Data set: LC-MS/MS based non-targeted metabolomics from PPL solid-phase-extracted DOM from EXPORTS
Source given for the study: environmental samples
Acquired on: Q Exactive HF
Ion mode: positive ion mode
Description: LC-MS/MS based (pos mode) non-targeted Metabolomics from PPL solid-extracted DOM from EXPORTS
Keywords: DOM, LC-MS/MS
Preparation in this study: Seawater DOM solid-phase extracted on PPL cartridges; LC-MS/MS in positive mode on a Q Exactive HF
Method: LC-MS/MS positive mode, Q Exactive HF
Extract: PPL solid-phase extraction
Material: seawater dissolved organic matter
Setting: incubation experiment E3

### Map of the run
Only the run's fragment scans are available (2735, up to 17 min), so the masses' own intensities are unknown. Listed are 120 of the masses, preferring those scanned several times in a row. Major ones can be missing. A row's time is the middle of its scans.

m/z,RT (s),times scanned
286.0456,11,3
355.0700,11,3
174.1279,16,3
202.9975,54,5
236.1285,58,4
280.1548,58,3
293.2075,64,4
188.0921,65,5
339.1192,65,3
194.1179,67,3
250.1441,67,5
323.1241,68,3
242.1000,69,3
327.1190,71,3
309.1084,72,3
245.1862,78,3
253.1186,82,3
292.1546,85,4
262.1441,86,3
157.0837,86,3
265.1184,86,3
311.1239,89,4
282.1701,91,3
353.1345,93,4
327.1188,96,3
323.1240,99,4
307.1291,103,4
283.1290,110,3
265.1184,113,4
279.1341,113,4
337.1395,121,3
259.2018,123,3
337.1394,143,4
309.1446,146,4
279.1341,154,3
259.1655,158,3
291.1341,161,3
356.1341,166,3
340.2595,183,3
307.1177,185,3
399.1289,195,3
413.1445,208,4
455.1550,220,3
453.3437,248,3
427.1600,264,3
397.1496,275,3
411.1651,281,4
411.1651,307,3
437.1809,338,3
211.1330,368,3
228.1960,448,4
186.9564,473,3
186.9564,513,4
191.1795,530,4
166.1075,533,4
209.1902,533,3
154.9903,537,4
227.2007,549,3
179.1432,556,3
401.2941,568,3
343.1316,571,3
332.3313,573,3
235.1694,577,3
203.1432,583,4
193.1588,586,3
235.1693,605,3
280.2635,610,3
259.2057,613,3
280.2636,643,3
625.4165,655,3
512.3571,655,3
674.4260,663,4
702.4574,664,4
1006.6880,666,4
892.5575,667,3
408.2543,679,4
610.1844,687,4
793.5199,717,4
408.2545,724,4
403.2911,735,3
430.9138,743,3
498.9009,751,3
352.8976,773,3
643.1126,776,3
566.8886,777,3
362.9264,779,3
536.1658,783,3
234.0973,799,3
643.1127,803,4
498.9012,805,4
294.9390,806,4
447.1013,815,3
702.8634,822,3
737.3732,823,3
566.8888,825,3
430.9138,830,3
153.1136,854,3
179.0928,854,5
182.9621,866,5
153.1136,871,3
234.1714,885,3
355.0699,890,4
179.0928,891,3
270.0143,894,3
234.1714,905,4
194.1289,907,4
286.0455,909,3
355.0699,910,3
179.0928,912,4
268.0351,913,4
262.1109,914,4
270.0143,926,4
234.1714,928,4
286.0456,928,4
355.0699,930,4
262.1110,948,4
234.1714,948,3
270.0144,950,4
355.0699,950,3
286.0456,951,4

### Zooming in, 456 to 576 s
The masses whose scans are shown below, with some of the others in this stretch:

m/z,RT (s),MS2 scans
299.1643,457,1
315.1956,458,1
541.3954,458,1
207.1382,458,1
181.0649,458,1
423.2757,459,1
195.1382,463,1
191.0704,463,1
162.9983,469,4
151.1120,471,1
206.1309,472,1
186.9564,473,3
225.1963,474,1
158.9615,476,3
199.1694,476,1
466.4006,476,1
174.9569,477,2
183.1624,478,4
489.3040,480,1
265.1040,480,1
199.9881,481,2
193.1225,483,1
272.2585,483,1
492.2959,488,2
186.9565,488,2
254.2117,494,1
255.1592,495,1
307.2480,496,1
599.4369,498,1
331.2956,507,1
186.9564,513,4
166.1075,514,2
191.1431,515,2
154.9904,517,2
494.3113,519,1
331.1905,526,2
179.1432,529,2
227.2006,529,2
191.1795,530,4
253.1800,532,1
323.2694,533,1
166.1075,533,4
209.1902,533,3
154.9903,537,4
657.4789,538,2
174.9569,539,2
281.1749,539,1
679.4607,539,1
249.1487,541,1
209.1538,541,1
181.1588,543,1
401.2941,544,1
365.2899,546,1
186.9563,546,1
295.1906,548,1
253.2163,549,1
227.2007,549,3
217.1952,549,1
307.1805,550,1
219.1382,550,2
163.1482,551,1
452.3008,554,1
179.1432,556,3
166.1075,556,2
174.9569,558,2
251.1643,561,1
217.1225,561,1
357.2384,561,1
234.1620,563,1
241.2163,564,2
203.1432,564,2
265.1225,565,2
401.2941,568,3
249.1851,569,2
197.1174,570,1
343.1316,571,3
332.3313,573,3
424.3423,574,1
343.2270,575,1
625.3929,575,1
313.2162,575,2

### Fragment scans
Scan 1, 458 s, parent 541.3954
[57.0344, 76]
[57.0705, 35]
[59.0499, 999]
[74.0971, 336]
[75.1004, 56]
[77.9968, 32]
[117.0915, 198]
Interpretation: Likely PPG (9), CC(O)COC(C)COC(C)COC(C)COC(C)COC(C)COC(C)COC(C)COC(C)CO (C27H56O10, [M+H]+). Likely class: Organooxygen compounds.
Possible structures for C27H56O10 [M+H]+ (probability):
PPG (9), CC(O)COC(C)COC(C)COC(C)COC(C)COC(C)COC(C)COC(C)COC(C)CO, p=0.72
none of these, p=0.28
Peak formulas, by exact mass:
57.0344: C3H5O+
59.0499: C3H7O+
117.0915: C6H13O2+

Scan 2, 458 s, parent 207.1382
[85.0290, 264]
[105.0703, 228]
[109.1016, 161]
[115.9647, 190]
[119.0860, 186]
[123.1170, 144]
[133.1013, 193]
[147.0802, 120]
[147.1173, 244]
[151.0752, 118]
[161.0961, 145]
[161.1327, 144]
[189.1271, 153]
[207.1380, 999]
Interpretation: Composition C13H19O2+; not identified further.
Peak formulas, by exact mass:
85.0290: C4H5O2+ loss of C9H14
105.0703: C8H9+ loss of C5H10O2
109.1016: C8H13+ loss of C5H6O2
119.0860: C9H11+ loss of C4H8O2
123.1170: C9H15+ loss of C4H4O2
133.1013: C10H13+ loss of C3H6O2
147.0802: C10H11O+ loss of C3H8O
147.1173: C11H15+ loss of C2H4O2
151.0752: C9H11O2+ loss of C4H8
161.0961: C11H13O+ loss of C2H6O
161.1327: C12H17+ loss of CH2O2
189.1271: C13H17O+ loss of H2O
207.1380: precursor

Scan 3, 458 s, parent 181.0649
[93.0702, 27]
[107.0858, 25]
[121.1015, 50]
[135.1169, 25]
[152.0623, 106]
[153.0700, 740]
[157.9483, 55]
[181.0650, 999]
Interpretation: Composition C13H9O+; not identified further.
Peak formulas, by exact mass:
152.0623: C12H8+•
153.0700: C12H9+ loss of CO
181.0650: precursor

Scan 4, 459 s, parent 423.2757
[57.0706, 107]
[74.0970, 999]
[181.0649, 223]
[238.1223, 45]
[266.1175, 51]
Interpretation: Formula candidates: C25H35N4O2+ 0.61. The first would be C25H34N4O2 as [M+H]+. Under C25H35N4O2+: fragment formulas: 266.1175 C17H16NO2+, 181.0649 C13H9O+, 74.0970 C4H12N+, 57.0706 C4H9+.

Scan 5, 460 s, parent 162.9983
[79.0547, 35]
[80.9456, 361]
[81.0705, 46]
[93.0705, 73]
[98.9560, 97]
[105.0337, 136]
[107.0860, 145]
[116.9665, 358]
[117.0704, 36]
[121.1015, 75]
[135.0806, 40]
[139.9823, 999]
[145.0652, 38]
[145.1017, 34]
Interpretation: Reads as inorganic or metal-containing ion. This scan alone may not settle the call.

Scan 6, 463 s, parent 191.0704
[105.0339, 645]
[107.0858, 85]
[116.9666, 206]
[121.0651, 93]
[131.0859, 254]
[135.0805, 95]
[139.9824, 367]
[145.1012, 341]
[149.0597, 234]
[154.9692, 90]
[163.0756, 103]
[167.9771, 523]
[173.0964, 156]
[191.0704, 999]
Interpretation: Tentative composition C11H11O3+. This scan alone may not settle the call.

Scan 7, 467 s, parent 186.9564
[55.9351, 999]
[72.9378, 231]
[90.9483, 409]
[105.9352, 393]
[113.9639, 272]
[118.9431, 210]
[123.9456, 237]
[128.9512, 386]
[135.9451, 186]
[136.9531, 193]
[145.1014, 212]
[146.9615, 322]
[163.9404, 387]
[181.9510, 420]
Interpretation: Reads as inorganic or metal-containing ion.

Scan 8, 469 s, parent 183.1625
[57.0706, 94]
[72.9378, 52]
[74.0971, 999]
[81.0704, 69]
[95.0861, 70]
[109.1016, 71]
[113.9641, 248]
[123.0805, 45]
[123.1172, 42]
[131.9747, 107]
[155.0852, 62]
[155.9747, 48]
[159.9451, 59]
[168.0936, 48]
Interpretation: Fragments with one fitting formula: 109.1016 C8H13+, 74.0971 C4H12N+.

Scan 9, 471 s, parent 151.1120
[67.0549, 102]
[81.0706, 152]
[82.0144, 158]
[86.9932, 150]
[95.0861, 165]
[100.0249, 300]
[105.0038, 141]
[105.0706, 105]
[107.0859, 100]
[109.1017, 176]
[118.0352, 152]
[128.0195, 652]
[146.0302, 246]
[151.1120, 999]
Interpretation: Composition C10H15O+; not identified further.

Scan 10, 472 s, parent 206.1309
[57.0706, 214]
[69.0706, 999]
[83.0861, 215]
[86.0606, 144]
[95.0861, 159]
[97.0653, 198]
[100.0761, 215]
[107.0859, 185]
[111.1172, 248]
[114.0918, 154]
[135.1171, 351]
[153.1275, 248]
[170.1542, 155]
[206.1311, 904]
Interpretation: Losses from the precursor: HCl to 170.1542. Fragments with one fitting formula: 170.1542 C10H20NO+, 153.1275 C10H17O+, 135.1171 C10H15+, 114.0918 C6H12NO+, 111.1172 C8H15+, 107.0859 C8H11+, 100.0761 C5H10NO+, 97.0653 C6H9O+, 95.0861 C7H11+, 86.0606 C4H8NO+, 83.0861 C6H11+.

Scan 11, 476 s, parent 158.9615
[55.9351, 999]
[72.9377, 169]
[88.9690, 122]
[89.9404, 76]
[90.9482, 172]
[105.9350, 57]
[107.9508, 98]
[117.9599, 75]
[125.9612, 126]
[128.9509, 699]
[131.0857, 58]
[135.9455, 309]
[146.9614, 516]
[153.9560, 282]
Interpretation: Reads as salt cluster ion.

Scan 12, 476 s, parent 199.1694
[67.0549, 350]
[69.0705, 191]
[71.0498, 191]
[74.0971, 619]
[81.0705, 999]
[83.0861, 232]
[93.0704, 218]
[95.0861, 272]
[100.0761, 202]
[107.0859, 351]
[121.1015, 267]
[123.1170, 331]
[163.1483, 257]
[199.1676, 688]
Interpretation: Losses from the precursor: 2 H2O to 163.1483. Fragments with one fitting formula: 123.1170 C9H15+, 95.0861 C7H11+, 83.0861 C6H11+, 81.0705 C6H9+, 71.0498 C4H7O+, 69.0705 C5H9+, 67.0549 C5H7+.

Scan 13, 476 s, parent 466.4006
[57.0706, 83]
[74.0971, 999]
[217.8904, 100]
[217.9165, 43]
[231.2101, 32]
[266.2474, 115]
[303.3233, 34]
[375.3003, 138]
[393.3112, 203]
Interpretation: Fragments with one fitting formula: 74.0971 C4H12N+. Formula candidates: C27H52N3O3+ 0.27.

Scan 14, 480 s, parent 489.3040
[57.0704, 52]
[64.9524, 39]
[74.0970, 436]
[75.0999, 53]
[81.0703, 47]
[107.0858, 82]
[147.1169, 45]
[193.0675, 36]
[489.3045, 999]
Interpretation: Composition C23H46NaO9+; not identified further. This ion alone may not settle the call.

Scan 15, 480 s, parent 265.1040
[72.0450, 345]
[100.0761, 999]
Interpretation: Formula candidates: C10H21N2O2S2+ 0.59. The first would be C10H20N2O2S2 as [M+H]+. Under C10H21N2O2S2+: fragment formulas: 100.0761 C5H10NO+, 72.0450 C3H6NO+.

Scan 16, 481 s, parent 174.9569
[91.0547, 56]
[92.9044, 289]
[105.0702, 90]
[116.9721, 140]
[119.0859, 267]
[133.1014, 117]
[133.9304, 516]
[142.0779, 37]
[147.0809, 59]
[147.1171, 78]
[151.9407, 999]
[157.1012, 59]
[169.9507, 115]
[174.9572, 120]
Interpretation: Reads as inorganic or metal-containing ion.

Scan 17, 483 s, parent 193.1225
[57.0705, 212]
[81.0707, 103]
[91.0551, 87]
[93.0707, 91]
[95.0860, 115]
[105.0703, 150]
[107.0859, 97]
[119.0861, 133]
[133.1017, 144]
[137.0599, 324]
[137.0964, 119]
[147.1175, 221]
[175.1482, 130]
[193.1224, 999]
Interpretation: Likely formula C12H16O2 ([M+H]+, ion C12H17O2+).
Peak formulas, by exact mass:
57.0705: C4H9+ loss of C8H8O2
81.0707: C6H9+ loss of C6H8O2
91.0551: C7H7+ loss of C5H10O2
93.0707: C7H9+ loss of C5H8O2
95.0860: C7H11+ loss of C5H6O2
105.0703: C8H9+ loss of C4H8O2
107.0859: C8H11+ loss of C4H6O2
119.0861: C9H11+ loss of C3H6O2
133.1017: C10H13+ loss of C2H4O2
137.0599: C8H9O2+ loss of C4H8
137.0964: C9H13O+ loss of C3H4O
147.1175: C11H15+ loss of CH2O2
193.1224: precursor

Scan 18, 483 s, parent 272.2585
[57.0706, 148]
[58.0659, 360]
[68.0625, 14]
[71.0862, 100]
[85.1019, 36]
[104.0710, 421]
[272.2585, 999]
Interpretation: Likely 2-(Dodecyldimethylammonio)acetate, CCCCCCCCCCCC[N+](C)(C)CC(=O)[O-] or a close isomer (C16H33NO2, [M+H]+). Likely class: Carboxylic acids and derivatives.
Peak formulas, by exact mass:
57.0706: C4H9+
58.0659: C3H8N+
71.0862: C5H11+
85.1019: C6H13+ loss of C10H21NO2
104.0710: C4H10NO2+ loss of C12H24
272.2585: precursor

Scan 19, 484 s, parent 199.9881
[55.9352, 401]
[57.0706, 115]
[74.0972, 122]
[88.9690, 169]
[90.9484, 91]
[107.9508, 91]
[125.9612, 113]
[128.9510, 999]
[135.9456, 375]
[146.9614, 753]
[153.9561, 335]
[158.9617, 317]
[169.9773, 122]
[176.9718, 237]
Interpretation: Reads as inorganic or metal-containing ion.

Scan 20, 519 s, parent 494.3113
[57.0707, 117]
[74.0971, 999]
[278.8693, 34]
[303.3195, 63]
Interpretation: Composition C27H44NO7+; not identified further. This ion alone may not settle the call.
Peak formulas, by exact mass:
57.0707: C4H9+
74.0971: C4H12N+

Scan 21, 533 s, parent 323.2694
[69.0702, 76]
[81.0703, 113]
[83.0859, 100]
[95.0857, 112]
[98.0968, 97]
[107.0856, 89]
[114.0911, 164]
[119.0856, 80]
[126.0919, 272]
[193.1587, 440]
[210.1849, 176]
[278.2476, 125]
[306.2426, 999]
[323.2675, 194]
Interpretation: Composition C19H35N2O2+; not identified further.
Peak formulas, by exact mass:
69.0702: C5H9+
81.0703: C6H9+
83.0859: C6H11+
95.0857: C7H11+
98.0968: C6H12N+
107.0856: C8H11+
114.0911: C6H12NO+
119.0856: C9H11+
126.0919: C7H12NO+ loss of C12H23NO
193.1587: C13H21O+ loss of C6H14N2O
210.1849: C13H24NO+ loss of C6H11NO
323.2675: precursor

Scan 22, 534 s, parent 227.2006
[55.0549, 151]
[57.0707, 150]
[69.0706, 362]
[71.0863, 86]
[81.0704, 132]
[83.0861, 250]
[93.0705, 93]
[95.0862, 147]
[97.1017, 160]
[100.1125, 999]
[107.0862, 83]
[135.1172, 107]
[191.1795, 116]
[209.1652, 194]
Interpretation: Composition C14H27O2+; not identified further.
Peak formulas, by exact mass:
55.0549: C4H7+ loss of C10H20O2
57.0707: C4H9+ loss of C10H18O2
69.0706: C5H9+ loss of C9H18O2
71.0863: C5H11+ loss of C9H16O2
81.0704: C6H9+ loss of C8H18O2
83.0861: C6H11+ loss of C8H16O2
93.0705: C7H9+
95.0862: C7H11+ loss of C7H16O2
97.1017: C7H13+ loss of C7H14O2
107.0862: C8H11+
191.1795: C14H23+ loss of 2 H2O

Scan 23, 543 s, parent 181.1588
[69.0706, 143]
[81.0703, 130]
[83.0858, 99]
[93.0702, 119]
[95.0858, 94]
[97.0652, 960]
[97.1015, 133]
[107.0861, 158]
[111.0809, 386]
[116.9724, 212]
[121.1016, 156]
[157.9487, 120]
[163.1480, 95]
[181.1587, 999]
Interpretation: Composition C12H21O+; not identified further. Likely class: Organooxygen compounds.
Peak formulas, by exact mass:
69.0706: C5H9+ loss of C7H12O
81.0703: C6H9+ loss of C6H12O
83.0858: C6H11+ loss of C6H10O
93.0702: C7H9+ loss of C5H12O
95.0858: C7H11+ loss of C5H10O
97.0652: C6H9O+ loss of C6H12
97.1015: C7H13+ loss of C5H8O
107.0861: C8H11+ loss of C4H10O
111.0809: C7H11O+ loss of C5H10
121.1016: C9H13+ loss of C3H8O
163.1480: C12H19+ loss of H2O
181.1587: precursor

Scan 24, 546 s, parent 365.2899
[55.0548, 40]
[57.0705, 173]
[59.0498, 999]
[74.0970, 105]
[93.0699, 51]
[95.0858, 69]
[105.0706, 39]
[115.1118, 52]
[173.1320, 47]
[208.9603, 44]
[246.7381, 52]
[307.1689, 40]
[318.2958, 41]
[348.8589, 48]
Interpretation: Likely formula C19H40O6 ([M+H]+, ion C19H41O6+). Likely class: Organooxygen compounds.
Possible structures for C19H40O6 [M+H]+ (probability):
5,8,11,14-tetramethyl-4,7,10,13,16-pentaoxaicosan-2-ol, CCCCOCC(C)OCC(C)OCC(C)OCC(C)OCC(C)O, p=0.07
CCCCOC(C)COC(C)COC(C)COC(C)COC(C)CO, p=0.06
none of these, p=0.87
Peak formulas, by exact mass:
55.0548: C4H7+
57.0705: C4H9+
59.0498: C3H7O+
93.0699: C7H9+
95.0858: C7H11+
115.1118: C7H15O+

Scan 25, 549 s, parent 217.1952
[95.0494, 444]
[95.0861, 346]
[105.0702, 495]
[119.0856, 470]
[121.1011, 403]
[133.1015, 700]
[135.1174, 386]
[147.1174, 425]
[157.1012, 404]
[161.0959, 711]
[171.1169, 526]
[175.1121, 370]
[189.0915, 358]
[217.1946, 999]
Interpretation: Tentative composition C16H25+.
Peak formulas, by exact mass:
95.0861: C7H11+ loss of C9H14
105.0702: C8H9+ loss of C8H16
119.0856: C9H11+ loss of C7H14
121.1011: C9H13+ loss of C7H12
133.1015: C10H13+ loss of C6H12
135.1174: C10H15+ loss of C6H10
147.1174: C11H15+ loss of C5H10
217.1946: precursor

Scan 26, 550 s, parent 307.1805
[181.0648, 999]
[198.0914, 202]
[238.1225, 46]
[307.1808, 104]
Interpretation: Composition C20H23N2O+; not identified further.
Peak formulas, by exact mass:
181.0648: C13H9O+ loss of C7H14N2
198.0914: C13H12NO+ loss of C7H11N
238.1225: C16H16NO+ loss of C4H7N
307.1808: precursor

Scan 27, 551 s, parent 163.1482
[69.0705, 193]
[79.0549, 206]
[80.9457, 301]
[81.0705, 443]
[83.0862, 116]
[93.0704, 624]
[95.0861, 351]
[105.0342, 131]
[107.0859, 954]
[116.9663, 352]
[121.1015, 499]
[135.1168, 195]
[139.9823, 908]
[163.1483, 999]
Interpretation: Composition C12H19+; not identified further.
Peak formulas, by exact mass:
69.0705: C5H9+ loss of C7H10
79.0549: C6H7+ loss of C6H12
81.0705: C6H9+ loss of C6H10
83.0862: C6H11+ loss of C6H8
93.0704: C7H9+ loss of C5H10
95.0861: C7H11+ loss of C5H8
107.0859: C8H11+ loss of C4H8
121.1015: C9H13+ loss of C3H6
135.1168: C10H15+ loss of C2H4
163.1483: precursor

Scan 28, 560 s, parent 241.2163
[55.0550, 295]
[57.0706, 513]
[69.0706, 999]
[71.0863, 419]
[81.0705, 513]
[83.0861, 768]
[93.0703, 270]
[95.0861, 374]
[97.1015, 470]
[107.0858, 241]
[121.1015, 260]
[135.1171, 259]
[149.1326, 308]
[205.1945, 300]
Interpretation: Composition C15H29O2+; not identified further.
Peak formulas, by exact mass:
55.0550: C4H7+ loss of C11H22O2
57.0706: C4H9+ loss of C11H20O2
69.0706: C5H9+ loss of C10H20O2
71.0863: C5H11+ loss of C10H18O2
81.0705: C6H9+ loss of C9H20O2
83.0861: C6H11+ loss of C9H18O2
93.0703: C7H9+
95.0861: C7H11+ loss of C8H18O2
97.1015: C7H13+ loss of C8H16O2
107.0858: C8H11+
121.1015: C9H13+

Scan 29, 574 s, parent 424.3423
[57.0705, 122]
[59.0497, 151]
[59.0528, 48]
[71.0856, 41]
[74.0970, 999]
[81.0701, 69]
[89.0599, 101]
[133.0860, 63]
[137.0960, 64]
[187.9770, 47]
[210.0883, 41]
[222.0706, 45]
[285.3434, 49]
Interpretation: Tentative composition C25H46NO4+.
Peak formulas, by exact mass:
57.0705: C4H9+
59.0497: C3H7O+
71.0856: C5H11+
74.0970: C4H12N+
81.0701: C6H9+
137.0960: C9H13O+

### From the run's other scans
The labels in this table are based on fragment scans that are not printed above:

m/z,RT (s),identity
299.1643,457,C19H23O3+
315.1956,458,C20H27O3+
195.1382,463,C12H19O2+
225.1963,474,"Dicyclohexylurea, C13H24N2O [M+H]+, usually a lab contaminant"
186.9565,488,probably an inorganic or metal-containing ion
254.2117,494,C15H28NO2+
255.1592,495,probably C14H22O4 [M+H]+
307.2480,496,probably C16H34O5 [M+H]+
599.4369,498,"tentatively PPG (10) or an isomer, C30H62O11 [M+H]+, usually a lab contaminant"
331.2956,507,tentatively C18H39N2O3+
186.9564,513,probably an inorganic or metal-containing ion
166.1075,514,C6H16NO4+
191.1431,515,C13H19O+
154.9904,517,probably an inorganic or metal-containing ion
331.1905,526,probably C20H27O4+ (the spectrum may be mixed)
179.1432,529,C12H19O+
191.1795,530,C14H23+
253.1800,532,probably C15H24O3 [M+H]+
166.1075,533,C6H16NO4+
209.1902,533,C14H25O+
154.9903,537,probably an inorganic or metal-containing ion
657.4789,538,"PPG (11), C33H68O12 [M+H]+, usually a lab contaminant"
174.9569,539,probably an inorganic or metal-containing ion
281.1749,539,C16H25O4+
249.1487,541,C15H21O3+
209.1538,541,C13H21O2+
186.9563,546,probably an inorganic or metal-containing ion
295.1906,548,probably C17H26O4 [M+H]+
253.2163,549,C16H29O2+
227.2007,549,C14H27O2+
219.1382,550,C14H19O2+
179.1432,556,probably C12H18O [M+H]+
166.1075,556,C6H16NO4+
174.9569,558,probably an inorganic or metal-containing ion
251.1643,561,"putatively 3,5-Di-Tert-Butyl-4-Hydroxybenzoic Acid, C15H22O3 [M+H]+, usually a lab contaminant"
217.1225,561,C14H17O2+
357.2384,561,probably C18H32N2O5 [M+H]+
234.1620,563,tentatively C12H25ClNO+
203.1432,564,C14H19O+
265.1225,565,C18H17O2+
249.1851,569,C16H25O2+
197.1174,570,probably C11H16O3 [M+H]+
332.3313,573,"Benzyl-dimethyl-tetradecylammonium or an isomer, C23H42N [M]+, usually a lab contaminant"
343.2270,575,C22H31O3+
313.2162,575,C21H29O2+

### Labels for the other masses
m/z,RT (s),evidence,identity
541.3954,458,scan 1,"likely PPG (9), C27H56O10 [M+H]+, usually a lab contaminant"
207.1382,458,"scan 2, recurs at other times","C13H19O2+ (perhaps background, or a peak's tail)"
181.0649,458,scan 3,C13H9O+
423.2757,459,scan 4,not assigned
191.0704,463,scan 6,tentatively C11H11O3+
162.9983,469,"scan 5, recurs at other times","probably an inorganic or metal-containing ion (perhaps background, or a peak's tail)"
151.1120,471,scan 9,probably C10H15O+
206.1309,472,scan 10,not assigned
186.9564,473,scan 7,probably an inorganic or metal-containing ion
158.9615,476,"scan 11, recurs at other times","probably a salt cluster ion (perhaps background, or a peak's tail)"
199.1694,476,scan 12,not assigned
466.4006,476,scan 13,not assigned
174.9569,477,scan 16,probably an inorganic or metal-containing ion
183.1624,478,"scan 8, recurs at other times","not assigned (perhaps background, or a peak's tail)"
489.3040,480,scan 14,probably C23H46NaO9+
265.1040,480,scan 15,not assigned
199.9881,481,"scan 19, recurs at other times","probably an inorganic or metal-containing ion (perhaps background, or a peak's tail)"
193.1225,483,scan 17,probably C12H16O2 [M+H]+
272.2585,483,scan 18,"likely 2-(Dodecyldimethylammonio)acetate or an isomer, C16H33NO2 [M+H]+, usually a lab contaminant"
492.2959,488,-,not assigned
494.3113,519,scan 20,probably C27H44NO7+
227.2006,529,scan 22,C14H27O2+
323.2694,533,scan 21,C19H35N2O2+
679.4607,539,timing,"probably [M+Na]+ of the molecule that gives 657.4789 (PPG (11)), usually a lab contaminant"
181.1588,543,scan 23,C12H21O+
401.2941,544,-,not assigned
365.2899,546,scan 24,probably C19H40O6 [M+H]+
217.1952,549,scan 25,tentatively C16H25+
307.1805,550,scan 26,C20H23N2O+
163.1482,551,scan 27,C12H19+
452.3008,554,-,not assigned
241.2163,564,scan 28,C15H29O2+
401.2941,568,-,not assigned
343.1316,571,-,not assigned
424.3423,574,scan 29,tentatively C25H46NO4+
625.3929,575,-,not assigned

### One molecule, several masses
- At 538 s, 2 masses probably come from one molecule, PPG (11) (C33H68O12), usually a lab contaminant: 657.4789 [M+H]+ and 679.4607 [M+Na]+.